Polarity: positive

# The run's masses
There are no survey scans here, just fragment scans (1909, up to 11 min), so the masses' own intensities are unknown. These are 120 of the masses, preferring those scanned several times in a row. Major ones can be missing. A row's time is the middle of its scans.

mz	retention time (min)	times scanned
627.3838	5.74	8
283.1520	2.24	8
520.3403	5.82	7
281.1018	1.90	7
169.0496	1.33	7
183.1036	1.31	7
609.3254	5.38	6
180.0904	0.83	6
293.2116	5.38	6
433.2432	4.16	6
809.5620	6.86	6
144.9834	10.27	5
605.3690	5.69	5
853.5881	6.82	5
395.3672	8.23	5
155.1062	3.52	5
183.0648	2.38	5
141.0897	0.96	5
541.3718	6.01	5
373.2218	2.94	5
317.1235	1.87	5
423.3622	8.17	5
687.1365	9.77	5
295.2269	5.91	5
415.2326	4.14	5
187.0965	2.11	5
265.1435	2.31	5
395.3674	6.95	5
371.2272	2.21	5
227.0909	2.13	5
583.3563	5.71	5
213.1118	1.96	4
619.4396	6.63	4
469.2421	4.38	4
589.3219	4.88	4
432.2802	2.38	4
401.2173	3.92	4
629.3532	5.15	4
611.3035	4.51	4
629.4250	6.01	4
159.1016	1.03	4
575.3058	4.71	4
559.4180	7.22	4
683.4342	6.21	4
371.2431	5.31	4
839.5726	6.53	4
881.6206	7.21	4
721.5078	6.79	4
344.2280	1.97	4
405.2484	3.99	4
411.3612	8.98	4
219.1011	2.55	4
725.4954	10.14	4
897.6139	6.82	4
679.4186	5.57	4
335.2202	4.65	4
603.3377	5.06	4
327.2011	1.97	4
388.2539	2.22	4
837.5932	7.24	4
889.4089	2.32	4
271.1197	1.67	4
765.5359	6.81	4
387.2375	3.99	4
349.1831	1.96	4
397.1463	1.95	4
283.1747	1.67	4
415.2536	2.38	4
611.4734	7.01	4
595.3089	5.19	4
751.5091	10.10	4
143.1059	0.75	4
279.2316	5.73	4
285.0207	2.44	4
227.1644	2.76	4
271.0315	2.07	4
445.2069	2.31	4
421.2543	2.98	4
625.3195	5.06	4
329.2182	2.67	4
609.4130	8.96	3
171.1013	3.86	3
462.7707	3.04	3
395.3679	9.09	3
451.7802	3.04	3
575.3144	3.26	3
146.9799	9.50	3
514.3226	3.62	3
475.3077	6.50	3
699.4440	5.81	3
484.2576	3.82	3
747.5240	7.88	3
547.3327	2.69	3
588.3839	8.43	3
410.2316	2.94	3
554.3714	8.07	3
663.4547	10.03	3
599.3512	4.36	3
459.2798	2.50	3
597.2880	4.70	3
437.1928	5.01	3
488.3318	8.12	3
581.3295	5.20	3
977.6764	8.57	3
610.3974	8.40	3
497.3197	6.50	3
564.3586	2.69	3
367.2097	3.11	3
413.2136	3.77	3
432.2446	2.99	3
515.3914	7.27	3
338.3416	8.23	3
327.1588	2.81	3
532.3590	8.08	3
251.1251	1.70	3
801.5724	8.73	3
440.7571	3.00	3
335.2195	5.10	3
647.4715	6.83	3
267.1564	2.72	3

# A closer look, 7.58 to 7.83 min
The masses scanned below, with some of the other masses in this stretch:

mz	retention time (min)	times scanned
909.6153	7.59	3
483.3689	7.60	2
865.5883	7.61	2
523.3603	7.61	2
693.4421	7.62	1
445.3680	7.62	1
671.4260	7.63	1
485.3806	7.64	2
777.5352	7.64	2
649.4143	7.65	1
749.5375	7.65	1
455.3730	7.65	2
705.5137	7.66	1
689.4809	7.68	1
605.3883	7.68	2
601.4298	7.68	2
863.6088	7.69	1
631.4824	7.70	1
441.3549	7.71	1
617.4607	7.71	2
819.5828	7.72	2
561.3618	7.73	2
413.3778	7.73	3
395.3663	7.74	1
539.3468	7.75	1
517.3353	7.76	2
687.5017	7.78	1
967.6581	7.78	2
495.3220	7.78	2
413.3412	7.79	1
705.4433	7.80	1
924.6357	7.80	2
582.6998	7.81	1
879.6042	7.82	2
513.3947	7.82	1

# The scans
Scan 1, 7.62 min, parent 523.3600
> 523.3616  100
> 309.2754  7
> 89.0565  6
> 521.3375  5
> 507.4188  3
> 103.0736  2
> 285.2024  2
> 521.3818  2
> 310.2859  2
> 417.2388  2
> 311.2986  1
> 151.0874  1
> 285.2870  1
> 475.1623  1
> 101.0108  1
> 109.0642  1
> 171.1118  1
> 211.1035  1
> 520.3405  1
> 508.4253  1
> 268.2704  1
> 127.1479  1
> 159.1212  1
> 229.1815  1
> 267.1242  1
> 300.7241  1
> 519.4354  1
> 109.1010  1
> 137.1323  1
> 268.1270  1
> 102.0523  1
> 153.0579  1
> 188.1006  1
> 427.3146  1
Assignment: Ion formula probably C28H52NaO7+. A better scan would help confirm this.

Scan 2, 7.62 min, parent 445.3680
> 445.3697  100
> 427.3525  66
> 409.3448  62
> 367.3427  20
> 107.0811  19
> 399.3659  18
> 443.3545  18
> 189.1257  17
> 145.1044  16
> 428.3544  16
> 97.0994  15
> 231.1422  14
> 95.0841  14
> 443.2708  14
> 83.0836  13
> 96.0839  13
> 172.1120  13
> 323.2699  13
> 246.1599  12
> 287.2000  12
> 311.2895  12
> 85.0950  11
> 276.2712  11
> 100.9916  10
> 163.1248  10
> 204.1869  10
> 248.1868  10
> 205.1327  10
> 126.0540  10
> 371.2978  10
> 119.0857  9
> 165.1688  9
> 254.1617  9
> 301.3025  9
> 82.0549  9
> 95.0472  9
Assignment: Low-mass fragments fit 172.1120 C12H14N+, 119.0857 C9H11+, 107.0811 C3H11N2O2+.

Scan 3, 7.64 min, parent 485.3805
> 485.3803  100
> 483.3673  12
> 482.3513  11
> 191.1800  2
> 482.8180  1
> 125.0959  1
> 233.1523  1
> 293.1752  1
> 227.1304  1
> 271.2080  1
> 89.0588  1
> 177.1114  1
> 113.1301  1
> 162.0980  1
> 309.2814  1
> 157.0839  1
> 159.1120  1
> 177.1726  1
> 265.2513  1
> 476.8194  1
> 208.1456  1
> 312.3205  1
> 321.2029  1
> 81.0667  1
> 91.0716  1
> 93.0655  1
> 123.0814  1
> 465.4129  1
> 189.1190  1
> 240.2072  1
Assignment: Ion formula probably C26H54NaO6+. A better scan would help confirm this.

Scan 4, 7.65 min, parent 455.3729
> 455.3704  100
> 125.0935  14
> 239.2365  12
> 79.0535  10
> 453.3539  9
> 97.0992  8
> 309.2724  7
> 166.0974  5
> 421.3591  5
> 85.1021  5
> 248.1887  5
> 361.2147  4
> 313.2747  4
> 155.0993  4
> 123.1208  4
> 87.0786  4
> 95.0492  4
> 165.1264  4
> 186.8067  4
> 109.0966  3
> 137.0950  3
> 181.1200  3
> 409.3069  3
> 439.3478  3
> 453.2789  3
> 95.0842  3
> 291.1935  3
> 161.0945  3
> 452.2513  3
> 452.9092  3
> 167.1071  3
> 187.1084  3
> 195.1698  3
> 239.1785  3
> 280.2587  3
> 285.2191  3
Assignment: Ion formula probably C27H51O5+. Another ion of the same compound would help confirm this.

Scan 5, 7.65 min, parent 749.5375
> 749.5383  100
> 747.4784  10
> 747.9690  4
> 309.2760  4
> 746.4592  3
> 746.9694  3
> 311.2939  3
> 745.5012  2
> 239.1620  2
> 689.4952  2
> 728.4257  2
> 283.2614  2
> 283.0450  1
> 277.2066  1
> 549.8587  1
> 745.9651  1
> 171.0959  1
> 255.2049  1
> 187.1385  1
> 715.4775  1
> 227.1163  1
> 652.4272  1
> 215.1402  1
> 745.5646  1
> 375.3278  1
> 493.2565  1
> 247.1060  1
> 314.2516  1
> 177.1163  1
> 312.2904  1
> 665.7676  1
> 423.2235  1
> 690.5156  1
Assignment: Ion formula probably C38H78NaO12+. Another ion of the same compound would help confirm this.

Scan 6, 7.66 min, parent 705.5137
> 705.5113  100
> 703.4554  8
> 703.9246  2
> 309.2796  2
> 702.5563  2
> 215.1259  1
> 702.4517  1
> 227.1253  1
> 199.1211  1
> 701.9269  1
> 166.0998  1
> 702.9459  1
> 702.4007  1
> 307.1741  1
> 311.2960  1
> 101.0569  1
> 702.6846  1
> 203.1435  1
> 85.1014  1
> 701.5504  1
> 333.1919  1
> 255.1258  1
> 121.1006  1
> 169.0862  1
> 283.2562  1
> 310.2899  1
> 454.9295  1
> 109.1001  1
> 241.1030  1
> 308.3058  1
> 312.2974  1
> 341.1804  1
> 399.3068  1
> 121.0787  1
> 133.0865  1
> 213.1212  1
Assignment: Low-mass fragments fit 169.0862 C9H13O3+, 121.1006 C9H13+, 85.1014 C6H13+.

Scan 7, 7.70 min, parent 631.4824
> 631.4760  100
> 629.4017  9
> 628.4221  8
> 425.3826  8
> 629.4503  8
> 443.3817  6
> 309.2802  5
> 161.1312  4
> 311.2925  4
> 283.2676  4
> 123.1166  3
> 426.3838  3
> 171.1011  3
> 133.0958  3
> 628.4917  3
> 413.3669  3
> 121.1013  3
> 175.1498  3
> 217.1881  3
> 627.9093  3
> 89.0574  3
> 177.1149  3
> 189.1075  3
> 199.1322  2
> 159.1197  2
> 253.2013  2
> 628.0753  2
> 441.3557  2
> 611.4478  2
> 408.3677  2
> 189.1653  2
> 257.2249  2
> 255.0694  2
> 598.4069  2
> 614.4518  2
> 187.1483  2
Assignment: Low-mass fragments fit 123.1166 C9H15+, 121.1013 C9H13+.

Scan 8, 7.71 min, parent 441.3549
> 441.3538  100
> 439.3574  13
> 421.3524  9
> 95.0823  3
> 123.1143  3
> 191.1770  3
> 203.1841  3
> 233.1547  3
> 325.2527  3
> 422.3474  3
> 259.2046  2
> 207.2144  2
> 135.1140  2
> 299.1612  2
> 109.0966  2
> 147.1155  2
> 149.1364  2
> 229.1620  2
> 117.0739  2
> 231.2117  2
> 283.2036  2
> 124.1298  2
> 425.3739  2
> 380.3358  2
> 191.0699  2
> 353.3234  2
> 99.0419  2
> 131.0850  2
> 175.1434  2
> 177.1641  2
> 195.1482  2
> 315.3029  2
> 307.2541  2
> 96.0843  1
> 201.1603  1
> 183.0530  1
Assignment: Low-mass fragments fit 131.0850 C10H11+.

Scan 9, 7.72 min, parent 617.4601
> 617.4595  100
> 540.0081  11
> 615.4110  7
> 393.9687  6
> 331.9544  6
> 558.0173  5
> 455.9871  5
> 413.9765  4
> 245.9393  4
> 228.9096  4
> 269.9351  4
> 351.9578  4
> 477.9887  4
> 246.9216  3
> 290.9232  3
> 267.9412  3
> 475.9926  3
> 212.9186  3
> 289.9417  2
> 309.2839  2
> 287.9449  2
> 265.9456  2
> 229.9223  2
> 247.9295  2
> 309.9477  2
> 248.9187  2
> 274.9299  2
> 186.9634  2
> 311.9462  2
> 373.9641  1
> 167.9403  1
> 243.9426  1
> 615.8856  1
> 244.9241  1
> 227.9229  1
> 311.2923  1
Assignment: Ion formula probably C32H66NaO9+. Another ion of the same compound would help confirm this.

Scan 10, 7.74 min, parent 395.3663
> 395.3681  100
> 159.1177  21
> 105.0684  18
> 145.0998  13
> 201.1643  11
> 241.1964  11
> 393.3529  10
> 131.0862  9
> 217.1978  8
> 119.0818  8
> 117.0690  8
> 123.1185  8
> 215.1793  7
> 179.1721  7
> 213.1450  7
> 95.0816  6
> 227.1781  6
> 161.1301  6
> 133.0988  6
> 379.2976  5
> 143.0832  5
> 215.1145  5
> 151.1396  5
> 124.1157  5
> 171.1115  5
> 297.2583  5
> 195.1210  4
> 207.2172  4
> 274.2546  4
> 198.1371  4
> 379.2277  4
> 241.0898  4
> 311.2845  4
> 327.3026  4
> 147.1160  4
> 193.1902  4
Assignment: Ion formula probably C29H47+.

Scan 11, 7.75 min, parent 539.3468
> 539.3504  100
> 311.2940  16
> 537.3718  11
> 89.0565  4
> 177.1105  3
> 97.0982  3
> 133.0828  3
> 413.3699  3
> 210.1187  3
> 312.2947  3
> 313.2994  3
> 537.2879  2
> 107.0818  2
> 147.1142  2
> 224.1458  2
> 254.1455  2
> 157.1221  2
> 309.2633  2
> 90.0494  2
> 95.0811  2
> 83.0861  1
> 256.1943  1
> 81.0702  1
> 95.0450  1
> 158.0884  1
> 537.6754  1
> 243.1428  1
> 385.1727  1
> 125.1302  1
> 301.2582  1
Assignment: Low-mass fragments fit 157.1221 C9H17O2+, 83.0861 C6H11+, 81.0702 C6H9+.

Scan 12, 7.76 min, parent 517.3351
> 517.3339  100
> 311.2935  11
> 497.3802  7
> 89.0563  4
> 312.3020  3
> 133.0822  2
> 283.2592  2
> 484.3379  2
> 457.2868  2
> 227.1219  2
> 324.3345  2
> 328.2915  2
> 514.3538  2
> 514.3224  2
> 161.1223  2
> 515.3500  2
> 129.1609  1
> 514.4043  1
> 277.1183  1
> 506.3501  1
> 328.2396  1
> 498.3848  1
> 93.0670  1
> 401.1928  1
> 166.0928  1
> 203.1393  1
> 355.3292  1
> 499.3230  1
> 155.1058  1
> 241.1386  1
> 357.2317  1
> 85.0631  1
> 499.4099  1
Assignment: Ion formula probably C27H49O9+. A better scan would help confirm this.

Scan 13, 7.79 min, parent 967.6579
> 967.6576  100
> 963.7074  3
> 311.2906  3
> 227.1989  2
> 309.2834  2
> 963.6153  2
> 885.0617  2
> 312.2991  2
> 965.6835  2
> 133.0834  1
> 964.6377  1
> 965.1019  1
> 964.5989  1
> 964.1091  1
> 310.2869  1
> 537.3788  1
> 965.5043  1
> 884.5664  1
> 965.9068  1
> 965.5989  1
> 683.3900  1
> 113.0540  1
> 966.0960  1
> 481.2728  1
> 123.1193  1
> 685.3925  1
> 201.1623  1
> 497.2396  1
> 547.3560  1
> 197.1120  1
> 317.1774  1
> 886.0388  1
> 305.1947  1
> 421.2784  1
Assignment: Ion formula probably C48H96NaO17+. Another ion of the same compound would help confirm this.

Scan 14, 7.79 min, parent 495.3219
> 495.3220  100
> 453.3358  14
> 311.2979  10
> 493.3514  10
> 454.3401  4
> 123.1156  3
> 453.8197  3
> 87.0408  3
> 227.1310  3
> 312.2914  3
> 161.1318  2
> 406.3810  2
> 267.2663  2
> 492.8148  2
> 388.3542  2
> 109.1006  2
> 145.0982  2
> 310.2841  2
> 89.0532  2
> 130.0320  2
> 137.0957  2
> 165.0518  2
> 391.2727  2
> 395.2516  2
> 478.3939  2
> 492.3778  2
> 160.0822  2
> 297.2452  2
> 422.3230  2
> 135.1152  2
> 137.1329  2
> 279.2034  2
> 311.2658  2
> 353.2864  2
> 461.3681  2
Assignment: Low-mass fragments fit 161.1318 C12H17+, 137.1329 C10H17+, 137.0957 C9H13O+, 109.1006 C8H13+.

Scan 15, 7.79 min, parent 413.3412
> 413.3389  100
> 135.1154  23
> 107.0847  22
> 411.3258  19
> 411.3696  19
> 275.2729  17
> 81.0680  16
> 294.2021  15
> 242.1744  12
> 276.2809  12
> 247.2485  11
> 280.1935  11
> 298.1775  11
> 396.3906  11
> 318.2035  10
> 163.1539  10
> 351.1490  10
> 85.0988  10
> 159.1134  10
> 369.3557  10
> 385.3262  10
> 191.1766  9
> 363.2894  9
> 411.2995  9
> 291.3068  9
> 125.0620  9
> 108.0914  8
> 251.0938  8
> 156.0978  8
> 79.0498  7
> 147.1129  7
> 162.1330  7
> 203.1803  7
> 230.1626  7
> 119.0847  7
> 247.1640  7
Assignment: Ion formula probably C28H45O2+.

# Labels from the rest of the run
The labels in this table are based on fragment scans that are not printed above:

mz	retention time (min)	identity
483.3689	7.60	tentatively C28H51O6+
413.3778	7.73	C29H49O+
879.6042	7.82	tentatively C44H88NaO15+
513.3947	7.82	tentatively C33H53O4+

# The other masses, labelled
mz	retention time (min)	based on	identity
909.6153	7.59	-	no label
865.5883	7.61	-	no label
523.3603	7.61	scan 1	tentatively C28H52NaO7+
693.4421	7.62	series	likely a PEG-type polymer or detergent, one of a series 44.026 Da apart in neutral mass
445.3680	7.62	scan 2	no label
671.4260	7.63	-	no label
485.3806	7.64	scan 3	tentatively C26H54NaO6+
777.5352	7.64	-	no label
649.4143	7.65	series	likely a PEG-type polymer or detergent, one of a series 44.026 Da apart in neutral mass
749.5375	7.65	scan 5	tentatively C38H78NaO12+
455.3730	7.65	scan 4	tentatively C27H51O5+
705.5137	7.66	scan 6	no label
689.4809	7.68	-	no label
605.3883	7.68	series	likely a PEG-type polymer or detergent, one of a series 44.026 Da apart in neutral mass
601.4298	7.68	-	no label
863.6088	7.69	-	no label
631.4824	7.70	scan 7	no label
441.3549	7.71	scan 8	no label
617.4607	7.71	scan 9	tentatively C32H66NaO9+
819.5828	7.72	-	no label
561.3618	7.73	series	likely a PEG-type polymer or detergent, one of a series 44.026 Da apart in neutral mass
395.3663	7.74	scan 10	tentatively C29H47+
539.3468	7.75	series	likely a PEG-type polymer or detergent, one of a series 44.026 Da apart in neutral mass
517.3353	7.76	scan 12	tentatively C27H49O9+, in a PEG-type series, so probably a contaminant
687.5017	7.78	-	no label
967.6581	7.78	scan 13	tentatively C48H96NaO17+
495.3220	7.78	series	likely a PEG-type polymer or detergent, one of a series 44.026 Da apart in neutral mass
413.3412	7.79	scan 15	tentatively C28H45O2+
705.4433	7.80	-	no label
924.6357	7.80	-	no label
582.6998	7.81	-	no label